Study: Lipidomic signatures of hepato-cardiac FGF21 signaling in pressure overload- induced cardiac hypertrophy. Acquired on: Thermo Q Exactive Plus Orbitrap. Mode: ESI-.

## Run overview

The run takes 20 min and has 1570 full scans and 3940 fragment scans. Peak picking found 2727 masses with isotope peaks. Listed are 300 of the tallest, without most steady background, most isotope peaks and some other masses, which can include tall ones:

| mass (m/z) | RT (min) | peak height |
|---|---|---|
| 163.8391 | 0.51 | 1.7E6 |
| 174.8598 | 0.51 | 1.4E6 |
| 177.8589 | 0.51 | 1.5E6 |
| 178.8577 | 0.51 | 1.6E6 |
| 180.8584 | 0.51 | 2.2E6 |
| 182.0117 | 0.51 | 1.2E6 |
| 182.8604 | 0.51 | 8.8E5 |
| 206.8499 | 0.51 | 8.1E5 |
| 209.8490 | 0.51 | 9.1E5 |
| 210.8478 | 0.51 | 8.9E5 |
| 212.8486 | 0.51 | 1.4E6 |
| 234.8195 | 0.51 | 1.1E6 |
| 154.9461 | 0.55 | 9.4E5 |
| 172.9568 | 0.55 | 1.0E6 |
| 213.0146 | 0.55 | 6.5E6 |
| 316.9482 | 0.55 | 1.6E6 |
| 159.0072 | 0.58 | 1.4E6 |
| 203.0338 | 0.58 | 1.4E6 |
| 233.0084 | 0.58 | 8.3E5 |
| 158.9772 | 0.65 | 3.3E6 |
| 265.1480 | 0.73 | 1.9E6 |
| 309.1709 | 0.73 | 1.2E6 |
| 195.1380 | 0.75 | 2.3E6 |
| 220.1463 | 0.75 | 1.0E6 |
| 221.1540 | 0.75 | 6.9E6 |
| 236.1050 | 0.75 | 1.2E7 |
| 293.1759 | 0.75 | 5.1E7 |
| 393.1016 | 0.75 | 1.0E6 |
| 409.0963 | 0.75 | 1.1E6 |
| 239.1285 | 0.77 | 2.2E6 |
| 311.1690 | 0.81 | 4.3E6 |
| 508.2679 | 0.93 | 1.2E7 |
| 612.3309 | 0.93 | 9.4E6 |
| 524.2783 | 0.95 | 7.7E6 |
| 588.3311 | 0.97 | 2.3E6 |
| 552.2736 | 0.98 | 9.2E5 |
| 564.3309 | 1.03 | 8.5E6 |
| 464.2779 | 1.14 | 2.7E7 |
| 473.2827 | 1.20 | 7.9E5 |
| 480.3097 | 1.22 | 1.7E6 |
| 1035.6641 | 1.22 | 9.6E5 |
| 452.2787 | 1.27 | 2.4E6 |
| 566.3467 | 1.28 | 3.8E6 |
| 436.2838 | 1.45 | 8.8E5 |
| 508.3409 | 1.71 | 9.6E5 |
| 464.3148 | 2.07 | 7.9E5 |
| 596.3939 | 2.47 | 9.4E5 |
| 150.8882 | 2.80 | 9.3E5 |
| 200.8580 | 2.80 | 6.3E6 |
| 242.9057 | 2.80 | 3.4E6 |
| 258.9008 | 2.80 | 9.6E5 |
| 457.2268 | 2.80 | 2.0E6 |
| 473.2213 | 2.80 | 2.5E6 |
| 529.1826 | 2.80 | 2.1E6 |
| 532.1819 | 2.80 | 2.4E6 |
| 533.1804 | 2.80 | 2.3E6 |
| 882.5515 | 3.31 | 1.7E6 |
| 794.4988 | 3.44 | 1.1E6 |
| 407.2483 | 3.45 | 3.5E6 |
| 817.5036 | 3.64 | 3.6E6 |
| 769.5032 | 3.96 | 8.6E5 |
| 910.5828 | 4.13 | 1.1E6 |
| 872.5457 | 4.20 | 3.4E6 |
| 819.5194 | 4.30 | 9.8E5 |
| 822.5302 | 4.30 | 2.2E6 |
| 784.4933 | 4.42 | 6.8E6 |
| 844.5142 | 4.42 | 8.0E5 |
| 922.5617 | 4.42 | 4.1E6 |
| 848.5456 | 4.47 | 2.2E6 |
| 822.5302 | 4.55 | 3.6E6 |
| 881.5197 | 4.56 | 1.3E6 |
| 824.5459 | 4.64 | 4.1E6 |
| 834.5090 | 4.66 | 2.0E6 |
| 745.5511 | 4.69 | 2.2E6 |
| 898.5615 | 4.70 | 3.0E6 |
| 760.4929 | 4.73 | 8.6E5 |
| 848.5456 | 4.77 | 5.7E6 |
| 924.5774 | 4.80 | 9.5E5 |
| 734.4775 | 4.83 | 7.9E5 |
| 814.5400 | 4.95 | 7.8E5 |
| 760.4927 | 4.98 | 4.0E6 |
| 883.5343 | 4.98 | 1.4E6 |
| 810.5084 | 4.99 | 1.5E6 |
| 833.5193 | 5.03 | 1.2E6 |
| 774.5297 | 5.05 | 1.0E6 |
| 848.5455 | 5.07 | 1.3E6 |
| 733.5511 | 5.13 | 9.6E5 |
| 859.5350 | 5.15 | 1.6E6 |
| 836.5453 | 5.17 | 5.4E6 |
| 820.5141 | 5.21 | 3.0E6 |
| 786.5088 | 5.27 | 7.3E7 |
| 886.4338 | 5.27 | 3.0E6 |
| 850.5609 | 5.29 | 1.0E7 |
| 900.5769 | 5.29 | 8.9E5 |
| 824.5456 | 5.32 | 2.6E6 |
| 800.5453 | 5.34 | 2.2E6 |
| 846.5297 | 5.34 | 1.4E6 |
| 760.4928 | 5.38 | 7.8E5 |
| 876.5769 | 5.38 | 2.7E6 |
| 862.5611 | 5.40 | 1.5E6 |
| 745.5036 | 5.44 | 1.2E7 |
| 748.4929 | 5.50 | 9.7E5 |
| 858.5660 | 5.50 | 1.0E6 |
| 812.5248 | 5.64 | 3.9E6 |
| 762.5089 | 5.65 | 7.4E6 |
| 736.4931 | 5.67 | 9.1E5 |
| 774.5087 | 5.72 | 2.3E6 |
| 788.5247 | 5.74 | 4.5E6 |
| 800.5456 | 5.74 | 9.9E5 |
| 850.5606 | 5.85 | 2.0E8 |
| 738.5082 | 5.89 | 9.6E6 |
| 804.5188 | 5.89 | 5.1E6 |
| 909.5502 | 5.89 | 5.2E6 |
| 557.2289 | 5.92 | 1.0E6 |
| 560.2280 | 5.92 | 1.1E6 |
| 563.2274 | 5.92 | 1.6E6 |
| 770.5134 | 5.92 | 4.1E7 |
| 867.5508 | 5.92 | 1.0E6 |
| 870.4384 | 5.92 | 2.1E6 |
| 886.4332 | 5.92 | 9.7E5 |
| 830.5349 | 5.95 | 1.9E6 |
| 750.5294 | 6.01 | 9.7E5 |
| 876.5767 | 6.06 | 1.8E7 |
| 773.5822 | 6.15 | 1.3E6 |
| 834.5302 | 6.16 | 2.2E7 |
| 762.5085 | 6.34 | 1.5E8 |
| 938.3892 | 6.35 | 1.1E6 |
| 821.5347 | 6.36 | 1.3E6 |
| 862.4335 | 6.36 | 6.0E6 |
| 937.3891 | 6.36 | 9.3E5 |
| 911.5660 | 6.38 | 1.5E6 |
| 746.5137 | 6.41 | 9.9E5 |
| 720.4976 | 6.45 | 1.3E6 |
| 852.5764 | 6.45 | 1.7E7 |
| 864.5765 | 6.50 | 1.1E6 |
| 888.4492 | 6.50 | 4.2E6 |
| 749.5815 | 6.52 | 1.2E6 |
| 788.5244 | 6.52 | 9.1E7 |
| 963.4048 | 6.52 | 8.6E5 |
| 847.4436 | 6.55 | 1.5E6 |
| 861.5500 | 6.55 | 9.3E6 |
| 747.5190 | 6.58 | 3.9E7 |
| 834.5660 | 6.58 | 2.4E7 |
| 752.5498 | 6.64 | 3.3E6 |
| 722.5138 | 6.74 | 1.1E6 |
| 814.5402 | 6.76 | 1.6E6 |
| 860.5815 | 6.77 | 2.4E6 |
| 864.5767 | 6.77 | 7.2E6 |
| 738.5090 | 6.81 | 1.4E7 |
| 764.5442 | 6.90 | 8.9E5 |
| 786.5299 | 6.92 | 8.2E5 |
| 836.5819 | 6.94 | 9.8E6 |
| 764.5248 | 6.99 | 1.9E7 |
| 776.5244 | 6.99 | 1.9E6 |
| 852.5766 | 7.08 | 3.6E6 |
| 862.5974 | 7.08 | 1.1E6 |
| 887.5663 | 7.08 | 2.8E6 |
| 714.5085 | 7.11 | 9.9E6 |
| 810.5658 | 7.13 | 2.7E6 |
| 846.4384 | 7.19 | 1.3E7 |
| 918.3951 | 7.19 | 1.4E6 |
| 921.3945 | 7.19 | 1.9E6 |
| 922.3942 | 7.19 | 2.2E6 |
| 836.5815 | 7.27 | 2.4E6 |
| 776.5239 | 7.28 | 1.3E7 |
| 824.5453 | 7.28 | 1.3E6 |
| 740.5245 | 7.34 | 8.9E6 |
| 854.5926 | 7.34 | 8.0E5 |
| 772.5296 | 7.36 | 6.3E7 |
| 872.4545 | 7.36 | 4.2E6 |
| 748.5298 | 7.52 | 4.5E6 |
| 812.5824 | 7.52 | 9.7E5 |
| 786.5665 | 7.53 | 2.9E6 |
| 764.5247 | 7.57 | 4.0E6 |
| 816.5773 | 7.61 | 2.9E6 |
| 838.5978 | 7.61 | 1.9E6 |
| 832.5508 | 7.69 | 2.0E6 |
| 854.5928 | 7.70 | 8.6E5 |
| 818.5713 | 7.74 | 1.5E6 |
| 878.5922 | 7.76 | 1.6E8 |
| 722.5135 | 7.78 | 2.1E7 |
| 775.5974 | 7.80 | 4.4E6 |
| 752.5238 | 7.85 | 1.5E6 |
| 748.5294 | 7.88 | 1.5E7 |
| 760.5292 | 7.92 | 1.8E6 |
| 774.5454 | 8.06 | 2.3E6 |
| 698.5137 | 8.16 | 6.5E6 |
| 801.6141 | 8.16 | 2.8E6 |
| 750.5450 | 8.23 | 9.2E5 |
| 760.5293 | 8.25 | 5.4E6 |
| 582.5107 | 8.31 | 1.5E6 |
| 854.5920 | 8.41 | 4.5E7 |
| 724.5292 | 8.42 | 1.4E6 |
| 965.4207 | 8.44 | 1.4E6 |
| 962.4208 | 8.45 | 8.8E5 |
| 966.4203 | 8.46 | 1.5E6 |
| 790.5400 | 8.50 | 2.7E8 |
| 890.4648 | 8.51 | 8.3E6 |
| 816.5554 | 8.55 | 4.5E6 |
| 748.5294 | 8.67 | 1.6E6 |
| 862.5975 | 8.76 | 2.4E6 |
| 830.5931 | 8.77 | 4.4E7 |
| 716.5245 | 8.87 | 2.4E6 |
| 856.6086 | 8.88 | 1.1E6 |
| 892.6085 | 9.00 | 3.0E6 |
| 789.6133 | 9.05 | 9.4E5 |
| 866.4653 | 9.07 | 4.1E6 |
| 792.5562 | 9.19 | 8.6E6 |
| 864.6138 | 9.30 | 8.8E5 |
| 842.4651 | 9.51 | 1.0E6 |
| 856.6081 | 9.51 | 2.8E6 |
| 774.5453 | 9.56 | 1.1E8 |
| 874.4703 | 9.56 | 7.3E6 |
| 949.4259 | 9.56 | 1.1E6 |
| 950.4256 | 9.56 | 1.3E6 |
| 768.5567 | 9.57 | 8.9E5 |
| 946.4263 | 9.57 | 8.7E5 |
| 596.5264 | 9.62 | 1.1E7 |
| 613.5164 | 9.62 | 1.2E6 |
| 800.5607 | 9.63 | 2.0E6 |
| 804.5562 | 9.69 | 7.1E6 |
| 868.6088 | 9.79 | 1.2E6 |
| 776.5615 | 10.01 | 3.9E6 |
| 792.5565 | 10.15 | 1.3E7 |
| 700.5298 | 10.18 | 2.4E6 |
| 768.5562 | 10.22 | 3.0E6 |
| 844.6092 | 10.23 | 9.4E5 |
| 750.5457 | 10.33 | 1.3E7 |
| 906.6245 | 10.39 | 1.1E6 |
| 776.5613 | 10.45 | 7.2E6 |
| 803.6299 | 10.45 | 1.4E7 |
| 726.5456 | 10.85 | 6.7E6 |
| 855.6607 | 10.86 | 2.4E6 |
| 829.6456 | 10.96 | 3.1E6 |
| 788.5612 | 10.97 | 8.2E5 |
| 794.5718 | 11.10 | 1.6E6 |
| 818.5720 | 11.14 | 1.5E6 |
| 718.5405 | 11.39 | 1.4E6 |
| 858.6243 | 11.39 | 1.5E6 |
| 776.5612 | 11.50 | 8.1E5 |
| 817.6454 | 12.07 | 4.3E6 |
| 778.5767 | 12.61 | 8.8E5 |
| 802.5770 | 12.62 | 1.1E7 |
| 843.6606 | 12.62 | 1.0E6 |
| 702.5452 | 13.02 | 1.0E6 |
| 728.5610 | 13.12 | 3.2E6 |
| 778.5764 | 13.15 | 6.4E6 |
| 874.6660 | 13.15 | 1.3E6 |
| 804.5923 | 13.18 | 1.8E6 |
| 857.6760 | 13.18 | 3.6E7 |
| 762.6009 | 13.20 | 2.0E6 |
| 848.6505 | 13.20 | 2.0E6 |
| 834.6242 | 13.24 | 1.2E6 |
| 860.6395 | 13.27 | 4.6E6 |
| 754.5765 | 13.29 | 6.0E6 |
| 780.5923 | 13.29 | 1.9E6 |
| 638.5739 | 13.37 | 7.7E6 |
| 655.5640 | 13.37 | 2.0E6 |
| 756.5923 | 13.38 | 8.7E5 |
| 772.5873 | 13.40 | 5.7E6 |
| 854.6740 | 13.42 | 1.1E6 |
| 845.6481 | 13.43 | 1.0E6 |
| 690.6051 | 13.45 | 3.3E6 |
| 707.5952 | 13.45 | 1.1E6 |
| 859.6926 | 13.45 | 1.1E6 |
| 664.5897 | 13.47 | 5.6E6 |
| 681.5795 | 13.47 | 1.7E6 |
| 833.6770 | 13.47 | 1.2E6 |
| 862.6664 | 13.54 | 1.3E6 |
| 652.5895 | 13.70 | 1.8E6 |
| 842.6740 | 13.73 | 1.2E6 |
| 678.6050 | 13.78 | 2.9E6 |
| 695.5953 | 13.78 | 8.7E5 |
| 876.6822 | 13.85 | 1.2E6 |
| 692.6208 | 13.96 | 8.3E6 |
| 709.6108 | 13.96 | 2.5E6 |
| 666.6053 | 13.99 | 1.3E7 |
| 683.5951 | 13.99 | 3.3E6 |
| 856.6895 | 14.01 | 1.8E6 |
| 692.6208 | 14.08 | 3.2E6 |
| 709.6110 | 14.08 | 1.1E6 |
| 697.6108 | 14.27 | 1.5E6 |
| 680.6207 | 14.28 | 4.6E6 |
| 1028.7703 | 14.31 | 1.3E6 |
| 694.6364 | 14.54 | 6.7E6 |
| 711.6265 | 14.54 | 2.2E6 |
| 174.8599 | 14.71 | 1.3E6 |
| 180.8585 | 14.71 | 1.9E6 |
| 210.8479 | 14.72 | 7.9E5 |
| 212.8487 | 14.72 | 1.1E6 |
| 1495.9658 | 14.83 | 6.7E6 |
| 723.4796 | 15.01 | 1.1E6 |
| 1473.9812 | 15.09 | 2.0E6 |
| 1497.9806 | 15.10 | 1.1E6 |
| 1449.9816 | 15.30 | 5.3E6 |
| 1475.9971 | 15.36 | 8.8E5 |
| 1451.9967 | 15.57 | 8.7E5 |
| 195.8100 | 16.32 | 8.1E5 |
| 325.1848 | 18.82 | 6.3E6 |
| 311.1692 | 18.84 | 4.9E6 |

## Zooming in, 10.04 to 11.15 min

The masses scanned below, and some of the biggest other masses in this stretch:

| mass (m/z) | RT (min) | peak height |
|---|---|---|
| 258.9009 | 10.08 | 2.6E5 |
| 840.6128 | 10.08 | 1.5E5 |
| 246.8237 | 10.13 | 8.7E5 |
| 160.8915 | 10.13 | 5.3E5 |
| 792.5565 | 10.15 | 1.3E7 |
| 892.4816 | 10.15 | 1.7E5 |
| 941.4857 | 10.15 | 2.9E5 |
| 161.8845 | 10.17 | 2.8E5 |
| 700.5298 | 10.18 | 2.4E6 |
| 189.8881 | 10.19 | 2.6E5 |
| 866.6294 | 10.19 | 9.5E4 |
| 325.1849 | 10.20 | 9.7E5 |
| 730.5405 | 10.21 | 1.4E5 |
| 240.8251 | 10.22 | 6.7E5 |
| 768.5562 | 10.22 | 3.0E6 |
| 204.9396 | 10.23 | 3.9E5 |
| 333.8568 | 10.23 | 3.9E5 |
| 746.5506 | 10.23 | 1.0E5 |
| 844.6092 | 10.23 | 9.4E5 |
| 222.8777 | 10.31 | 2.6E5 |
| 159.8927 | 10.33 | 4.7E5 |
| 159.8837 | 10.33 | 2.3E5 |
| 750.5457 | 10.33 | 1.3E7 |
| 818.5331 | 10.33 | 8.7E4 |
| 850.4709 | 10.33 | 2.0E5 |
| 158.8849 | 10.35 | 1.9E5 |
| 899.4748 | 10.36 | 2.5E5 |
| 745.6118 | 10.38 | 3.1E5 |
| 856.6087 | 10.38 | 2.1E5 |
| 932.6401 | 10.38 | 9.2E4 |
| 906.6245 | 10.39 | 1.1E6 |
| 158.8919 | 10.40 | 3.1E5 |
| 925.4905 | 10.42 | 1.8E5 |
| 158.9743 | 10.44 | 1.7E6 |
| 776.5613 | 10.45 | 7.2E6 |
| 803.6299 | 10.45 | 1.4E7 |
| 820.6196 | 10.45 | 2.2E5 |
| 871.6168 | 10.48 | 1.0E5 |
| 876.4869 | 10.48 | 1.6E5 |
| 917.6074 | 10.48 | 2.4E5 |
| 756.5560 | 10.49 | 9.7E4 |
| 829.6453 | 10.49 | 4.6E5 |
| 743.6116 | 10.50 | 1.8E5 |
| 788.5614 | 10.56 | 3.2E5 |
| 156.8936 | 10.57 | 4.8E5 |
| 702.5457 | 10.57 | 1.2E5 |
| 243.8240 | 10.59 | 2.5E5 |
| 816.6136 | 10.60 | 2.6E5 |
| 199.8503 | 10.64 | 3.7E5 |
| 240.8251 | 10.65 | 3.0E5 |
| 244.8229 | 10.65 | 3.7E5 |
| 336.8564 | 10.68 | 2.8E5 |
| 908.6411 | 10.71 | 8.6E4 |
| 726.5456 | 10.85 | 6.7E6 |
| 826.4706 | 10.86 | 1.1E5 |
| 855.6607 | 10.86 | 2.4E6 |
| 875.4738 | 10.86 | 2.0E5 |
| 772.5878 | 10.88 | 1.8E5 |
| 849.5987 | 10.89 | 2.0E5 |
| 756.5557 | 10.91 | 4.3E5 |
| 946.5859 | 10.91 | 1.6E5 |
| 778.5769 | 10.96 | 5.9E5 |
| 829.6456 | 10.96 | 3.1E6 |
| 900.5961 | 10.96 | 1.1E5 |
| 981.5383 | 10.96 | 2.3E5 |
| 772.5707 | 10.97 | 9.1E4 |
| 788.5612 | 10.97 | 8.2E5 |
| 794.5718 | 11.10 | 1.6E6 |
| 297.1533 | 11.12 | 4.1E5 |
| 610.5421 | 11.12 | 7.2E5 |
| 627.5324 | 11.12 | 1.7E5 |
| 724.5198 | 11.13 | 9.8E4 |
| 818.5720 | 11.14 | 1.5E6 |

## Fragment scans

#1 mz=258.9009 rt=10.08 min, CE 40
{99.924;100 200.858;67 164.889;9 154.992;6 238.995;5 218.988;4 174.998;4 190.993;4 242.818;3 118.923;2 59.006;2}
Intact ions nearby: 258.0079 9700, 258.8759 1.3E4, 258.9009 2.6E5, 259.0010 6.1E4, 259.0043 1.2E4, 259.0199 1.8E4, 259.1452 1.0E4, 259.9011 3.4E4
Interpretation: Reads as inorganic or metal-containing ion. Estimated probability 0.80.

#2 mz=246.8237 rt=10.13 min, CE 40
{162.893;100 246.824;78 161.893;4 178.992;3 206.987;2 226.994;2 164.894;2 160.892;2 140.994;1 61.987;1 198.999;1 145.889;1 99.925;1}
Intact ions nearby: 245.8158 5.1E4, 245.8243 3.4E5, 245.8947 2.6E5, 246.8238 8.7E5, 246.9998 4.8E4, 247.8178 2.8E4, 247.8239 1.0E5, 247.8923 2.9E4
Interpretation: Reads as inorganic or metal-containing ion. Estimated probability 0.80.

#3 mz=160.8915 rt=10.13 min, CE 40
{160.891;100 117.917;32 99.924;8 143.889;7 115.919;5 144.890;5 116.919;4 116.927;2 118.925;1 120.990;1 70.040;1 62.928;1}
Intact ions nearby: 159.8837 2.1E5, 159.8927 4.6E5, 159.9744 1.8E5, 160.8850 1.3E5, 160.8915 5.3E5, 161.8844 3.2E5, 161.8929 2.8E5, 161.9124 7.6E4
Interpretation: Reads as inorganic or metal-containing ion. Estimated probability 0.80.

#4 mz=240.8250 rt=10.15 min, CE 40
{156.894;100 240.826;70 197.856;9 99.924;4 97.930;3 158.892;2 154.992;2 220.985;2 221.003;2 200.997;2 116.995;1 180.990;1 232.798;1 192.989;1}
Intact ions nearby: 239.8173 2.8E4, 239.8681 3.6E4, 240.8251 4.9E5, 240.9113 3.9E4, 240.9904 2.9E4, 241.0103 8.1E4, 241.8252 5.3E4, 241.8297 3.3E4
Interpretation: Reads as inorganic or metal-containing ion. Estimated probability 0.80.

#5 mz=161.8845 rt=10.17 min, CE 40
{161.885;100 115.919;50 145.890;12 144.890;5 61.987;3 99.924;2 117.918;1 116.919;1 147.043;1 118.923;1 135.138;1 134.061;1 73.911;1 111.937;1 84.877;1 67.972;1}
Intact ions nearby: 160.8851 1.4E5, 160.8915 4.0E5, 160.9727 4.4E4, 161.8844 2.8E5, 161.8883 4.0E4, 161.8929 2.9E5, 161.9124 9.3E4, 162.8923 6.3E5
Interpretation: Reads as inorganic or metal-containing ion. Estimated probability 0.80. The spectrum may be mixed.

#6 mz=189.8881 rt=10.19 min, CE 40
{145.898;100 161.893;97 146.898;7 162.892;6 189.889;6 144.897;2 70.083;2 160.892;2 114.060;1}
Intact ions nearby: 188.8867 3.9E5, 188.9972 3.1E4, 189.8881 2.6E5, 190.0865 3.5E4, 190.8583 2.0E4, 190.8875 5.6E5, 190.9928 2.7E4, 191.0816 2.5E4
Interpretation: Reads as inorganic or metal-containing ion. Estimated probability 0.80.

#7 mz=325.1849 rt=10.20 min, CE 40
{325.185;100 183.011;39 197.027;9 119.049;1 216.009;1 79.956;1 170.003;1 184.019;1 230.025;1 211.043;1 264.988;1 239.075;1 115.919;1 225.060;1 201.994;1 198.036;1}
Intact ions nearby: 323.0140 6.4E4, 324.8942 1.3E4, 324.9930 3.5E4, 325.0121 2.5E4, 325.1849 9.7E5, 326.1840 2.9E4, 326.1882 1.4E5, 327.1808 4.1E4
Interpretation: Tentatively 4-dodecan-6-ylbenzenesulfonic acid, CCCCCCC(CCCCC)c1ccc(S(=O)(=O)O)cc1 or a related isomer (C18H30O3S, [M-H]-). Estimated probability 0.52. Class: Benzene and substituted derivatives.
Assigned peaks: 183.011: C8H7O3S-; 197.027: C9H9O3S-; 325.185: C18H29O3S- precursor

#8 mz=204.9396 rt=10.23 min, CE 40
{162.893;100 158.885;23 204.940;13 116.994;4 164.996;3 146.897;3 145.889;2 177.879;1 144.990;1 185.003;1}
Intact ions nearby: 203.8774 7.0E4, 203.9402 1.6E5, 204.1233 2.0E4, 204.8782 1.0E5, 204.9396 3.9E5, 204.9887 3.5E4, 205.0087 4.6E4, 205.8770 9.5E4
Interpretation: Reads as inorganic or metal-containing ion. Estimated probability 0.80.

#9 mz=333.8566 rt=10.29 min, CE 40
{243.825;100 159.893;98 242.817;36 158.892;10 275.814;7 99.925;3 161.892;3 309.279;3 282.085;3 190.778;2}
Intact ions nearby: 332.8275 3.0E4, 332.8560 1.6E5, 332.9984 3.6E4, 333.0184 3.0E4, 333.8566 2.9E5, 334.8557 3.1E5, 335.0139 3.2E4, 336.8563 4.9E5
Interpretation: Reads as inorganic or metal-containing ion. Estimated probability 0.80.

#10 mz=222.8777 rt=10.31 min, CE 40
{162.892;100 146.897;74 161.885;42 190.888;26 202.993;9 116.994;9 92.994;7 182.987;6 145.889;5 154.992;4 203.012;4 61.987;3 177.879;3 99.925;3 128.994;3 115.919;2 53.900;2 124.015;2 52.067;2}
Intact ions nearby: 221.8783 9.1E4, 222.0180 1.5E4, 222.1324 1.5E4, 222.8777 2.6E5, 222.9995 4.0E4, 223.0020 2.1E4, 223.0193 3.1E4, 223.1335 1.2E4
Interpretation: Reads as inorganic or metal-containing ion. Estimated probability 0.80.

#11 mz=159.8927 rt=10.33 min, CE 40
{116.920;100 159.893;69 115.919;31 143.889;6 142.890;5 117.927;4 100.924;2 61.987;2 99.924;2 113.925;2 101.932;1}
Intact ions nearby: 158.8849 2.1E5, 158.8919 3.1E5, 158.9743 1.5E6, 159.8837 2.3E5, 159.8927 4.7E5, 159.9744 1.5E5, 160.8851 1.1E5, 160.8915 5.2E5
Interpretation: Reads as inorganic or metal-containing ion. Estimated probability 0.80.

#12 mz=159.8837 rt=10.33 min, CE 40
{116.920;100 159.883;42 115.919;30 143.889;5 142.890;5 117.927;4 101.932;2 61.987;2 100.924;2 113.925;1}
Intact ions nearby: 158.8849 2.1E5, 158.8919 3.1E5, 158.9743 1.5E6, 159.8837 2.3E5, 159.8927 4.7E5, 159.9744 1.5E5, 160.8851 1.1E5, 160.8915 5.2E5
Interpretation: Reads as inorganic or metal-containing ion. Estimated probability 0.80. The spectrum may be mixed.

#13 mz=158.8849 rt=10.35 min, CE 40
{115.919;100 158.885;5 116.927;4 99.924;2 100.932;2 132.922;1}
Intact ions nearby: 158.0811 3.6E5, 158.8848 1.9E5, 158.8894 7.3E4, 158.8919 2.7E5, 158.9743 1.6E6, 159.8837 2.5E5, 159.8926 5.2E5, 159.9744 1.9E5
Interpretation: Reads as inorganic or metal-containing ion. Estimated probability 0.80. The spectrum may be mixed.

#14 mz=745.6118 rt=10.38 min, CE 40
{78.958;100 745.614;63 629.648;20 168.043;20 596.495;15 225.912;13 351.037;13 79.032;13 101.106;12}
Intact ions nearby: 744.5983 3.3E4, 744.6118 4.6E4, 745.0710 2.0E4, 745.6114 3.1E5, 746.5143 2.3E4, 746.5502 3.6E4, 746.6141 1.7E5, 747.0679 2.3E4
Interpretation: Ion formula probably C43H86O7P-.

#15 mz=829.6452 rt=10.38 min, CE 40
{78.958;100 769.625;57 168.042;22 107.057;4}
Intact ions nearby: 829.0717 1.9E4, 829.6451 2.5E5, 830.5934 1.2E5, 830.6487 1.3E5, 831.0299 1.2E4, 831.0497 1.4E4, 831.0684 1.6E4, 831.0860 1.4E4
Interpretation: The ion is C46H90N2O8P-. Much of the strong signal is not assigned to this ion.

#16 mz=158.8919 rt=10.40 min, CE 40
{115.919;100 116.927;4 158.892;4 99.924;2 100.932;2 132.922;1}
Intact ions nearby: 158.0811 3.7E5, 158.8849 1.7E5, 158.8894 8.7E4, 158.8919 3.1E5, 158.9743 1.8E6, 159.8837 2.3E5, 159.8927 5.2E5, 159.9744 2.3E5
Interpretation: Reads as inorganic or metal-containing ion. Estimated probability 0.80. The spectrum may be mixed.

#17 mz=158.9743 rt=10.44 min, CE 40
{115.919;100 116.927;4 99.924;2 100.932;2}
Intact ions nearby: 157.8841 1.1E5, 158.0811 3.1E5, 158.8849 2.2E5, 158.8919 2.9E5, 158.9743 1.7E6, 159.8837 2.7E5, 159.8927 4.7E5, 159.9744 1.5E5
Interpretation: Reads as inorganic or metal-containing ion. Estimated probability 0.80.

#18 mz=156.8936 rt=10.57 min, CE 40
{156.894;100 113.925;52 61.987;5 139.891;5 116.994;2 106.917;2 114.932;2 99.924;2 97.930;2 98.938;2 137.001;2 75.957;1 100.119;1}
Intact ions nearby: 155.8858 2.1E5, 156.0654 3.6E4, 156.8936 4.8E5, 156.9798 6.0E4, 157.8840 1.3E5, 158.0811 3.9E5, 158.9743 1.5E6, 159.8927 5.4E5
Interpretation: Reads as inorganic or metal-containing ion. Estimated probability 0.80.

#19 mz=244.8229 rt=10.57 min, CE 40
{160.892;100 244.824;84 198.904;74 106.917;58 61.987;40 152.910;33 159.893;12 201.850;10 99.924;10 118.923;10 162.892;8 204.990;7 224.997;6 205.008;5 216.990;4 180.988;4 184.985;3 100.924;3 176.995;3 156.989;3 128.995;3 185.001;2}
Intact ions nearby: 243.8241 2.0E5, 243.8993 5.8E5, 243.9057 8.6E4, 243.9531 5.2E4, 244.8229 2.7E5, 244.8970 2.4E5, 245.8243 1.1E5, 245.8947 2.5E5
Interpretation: Reads as inorganic or metal-containing ion. Estimated probability 0.80. The spectrum may be mixed.

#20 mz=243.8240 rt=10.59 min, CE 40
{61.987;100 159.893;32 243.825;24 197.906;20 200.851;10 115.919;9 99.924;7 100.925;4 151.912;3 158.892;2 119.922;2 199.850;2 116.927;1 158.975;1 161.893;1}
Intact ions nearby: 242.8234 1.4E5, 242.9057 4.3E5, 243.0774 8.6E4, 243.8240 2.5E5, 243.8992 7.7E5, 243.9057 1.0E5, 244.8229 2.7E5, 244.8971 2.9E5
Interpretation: Reads as inorganic or metal-containing ion. Estimated probability 0.80. The spectrum may be mixed.

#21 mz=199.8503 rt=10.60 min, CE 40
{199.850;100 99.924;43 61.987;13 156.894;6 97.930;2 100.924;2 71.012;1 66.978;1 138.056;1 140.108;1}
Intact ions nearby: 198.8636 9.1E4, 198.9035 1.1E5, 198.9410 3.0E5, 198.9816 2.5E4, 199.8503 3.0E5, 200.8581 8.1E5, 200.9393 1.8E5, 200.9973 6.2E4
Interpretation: Reads as inorganic or metal-containing ion. Estimated probability 0.80.

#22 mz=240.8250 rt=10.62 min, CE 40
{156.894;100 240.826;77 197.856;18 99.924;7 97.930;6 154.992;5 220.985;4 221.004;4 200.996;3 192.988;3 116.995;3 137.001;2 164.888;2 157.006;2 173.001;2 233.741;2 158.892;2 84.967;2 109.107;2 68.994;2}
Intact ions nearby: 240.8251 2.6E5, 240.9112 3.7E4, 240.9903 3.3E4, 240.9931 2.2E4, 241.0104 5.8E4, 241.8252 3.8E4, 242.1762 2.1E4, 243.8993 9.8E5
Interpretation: Reads as inorganic or metal-containing ion. Estimated probability 0.80.

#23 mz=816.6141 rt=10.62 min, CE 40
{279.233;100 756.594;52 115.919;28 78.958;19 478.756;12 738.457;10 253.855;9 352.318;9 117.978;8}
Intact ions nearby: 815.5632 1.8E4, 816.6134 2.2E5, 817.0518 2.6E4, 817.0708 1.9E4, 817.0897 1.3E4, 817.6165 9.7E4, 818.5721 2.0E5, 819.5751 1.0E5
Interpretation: The ion is C45H87NO9P-. This scan alone may not settle the call.

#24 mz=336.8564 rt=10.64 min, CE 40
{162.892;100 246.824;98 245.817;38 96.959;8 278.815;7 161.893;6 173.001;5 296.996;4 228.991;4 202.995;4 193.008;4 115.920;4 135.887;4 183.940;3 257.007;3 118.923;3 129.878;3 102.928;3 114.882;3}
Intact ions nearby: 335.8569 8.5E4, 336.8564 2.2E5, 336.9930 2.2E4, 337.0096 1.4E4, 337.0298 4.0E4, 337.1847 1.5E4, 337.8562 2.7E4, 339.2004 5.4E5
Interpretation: Reads as inorganic or metal-containing ion. Estimated probability 0.80.

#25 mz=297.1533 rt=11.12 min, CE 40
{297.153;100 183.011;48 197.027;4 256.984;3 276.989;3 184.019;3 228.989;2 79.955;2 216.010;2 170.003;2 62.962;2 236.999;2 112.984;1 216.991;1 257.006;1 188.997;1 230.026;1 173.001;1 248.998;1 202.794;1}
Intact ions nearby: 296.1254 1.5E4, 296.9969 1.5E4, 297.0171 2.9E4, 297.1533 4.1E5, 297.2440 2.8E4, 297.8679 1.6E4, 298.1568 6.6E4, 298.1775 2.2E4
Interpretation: Ion formula probably C16H25O3S-. The call may need more than this one scan. Estimated probability 0.75.
Assigned peaks: 183.011: C8H7O3S-; 197.027: C9H9O3S-; 297.153: C16H25O3S- precursor
Ranked candidates for C16H26O3S [M-H]-: 4-decan-2-ylbenzenesulfonic acid, CCCCCCCCC(C)c1ccc(S(=O)(=O)O)cc1 (0.17); 4-decan-3-ylbenzenesulfonic acid, CCCCCCCC(CC)c1ccc(S(=O)(=O)O)cc1 (0.04); C10-LAS, CCCCCCC(CCC)c1ccc(S(=O)(=O)O)cc1 (0.03); 4-decan-5-ylbenzenesulfonic acid, CCCCCC(CCCC)c1ccc(S(=O)(=O)O)cc1 (0.03); other (0.73)

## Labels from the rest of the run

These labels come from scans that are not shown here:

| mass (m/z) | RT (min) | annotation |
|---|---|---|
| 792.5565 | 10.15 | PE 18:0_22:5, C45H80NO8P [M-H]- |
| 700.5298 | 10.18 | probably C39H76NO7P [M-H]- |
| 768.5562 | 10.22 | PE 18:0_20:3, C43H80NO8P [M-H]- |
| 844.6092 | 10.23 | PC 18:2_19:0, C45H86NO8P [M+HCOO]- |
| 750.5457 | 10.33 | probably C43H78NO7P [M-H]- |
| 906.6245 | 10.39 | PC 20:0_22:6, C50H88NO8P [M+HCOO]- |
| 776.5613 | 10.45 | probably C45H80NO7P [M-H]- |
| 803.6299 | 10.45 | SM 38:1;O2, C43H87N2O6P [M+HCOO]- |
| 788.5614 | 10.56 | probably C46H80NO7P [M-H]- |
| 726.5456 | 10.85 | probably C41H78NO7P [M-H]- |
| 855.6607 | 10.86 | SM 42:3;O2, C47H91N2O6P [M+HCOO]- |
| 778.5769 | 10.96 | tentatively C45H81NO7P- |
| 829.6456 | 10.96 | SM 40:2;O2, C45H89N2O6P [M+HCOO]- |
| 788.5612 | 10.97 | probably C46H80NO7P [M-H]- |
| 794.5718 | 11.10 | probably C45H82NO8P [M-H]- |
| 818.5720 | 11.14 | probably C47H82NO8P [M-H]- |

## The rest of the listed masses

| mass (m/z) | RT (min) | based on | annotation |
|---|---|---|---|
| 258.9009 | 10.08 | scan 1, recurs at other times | probably an inorganic or metal-containing ion (perhaps background, or a peak's tail) |
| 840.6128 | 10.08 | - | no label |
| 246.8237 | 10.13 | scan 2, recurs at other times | probably an inorganic or metal-containing ion (perhaps background, or a peak's tail) |
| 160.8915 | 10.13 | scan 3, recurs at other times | probably an inorganic or metal-containing ion (perhaps background, or a peak's tail) |
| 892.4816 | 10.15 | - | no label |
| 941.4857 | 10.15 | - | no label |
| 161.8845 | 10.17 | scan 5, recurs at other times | probably an inorganic or metal-containing ion (perhaps background, or a peak's tail) |
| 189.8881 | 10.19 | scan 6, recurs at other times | probably an inorganic or metal-containing ion (perhaps background, or a peak's tail) |
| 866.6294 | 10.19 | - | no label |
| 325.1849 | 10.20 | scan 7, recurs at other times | tentatively 4-dodecan-6-ylbenzenesulfonic acid or an isomer, C18H30O3S [M-H]-, usually a lab contaminant (perhaps background, or a peak's tail) |
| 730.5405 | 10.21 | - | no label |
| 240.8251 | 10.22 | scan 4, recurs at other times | probably an inorganic or metal-containing ion (perhaps background, or a peak's tail) |
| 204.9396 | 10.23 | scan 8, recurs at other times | probably an inorganic or metal-containing ion (perhaps background, or a peak's tail) |
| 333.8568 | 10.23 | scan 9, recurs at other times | probably an inorganic or metal-containing ion (perhaps background, or a peak's tail) |
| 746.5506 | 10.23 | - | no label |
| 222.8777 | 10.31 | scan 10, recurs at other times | probably an inorganic or metal-containing ion (perhaps background, or a peak's tail) |
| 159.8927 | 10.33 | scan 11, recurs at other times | probably an inorganic or metal-containing ion (perhaps background, or a peak's tail) |
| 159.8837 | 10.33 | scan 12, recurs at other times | probably an inorganic or metal-containing ion (perhaps background, or a peak's tail) |
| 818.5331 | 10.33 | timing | probably [M-H+HCOONa]- of the molecule that gives 750.5457 (C43H78NO7P) |
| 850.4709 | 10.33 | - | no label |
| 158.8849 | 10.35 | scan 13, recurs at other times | probably an inorganic or metal-containing ion (perhaps background, or a peak's tail) |
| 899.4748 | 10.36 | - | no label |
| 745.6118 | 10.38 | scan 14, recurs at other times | tentatively C43H86O7P- (perhaps background, or a peak's tail) |
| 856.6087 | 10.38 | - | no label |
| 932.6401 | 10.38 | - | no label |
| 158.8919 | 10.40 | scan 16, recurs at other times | probably an inorganic or metal-containing ion (perhaps background, or a peak's tail) |
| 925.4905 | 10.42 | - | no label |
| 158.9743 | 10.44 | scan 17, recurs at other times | probably an inorganic or metal-containing ion (perhaps background, or a peak's tail) |
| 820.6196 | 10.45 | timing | probably [M+NO3]- of the molecule that gives 803.6299 (SM 38:1;O2) |
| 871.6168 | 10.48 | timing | probably [M+HCOO+HCOONa]- of the molecule that gives 803.6299 (SM 38:1;O2) |
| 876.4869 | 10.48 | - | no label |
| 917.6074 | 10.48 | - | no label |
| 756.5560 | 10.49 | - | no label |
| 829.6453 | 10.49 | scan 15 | probably C46H90N2O8P- (the spectrum may be mixed) |
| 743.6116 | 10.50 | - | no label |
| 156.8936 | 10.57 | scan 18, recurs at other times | probably an inorganic or metal-containing ion (perhaps background, or a peak's tail) |
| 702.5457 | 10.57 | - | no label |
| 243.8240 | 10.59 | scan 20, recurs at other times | probably an inorganic or metal-containing ion (perhaps background, or a peak's tail) |
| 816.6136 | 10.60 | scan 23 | probably C45H87NO9P- |
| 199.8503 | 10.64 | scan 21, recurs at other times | probably an inorganic or metal-containing ion (perhaps background, or a peak's tail) |
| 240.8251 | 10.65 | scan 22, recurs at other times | probably an inorganic or metal-containing ion (perhaps background, or a peak's tail) |
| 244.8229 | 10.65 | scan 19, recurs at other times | probably an inorganic or metal-containing ion (perhaps background, or a peak's tail) |
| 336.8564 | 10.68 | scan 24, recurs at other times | probably an inorganic or metal-containing ion (perhaps background, or a peak's tail) |
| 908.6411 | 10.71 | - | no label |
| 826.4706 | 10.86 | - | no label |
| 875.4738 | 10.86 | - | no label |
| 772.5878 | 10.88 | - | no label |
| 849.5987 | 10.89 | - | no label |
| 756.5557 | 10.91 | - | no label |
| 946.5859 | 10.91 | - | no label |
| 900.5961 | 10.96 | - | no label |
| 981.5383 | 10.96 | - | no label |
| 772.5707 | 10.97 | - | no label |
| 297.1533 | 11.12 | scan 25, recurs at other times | tentatively C16H25O3S- (perhaps background, or a peak's tail) |
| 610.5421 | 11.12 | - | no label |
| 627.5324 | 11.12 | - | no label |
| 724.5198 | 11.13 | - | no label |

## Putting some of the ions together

- At 10.33 min, 2 masses probably come from one molecule, C43H78NO7P: 750.5457 [M-H]- and 818.5331 [M-H+HCOONa]-.
- At 10.45 min, 3 masses probably come from one molecule, SM 38:1;O2 (C43H87N2O6P): 803.6299 [M+HCOO]-, 820.6196 [M+NO3]- and 871.6168 [M+HCOO+HCOONa]-.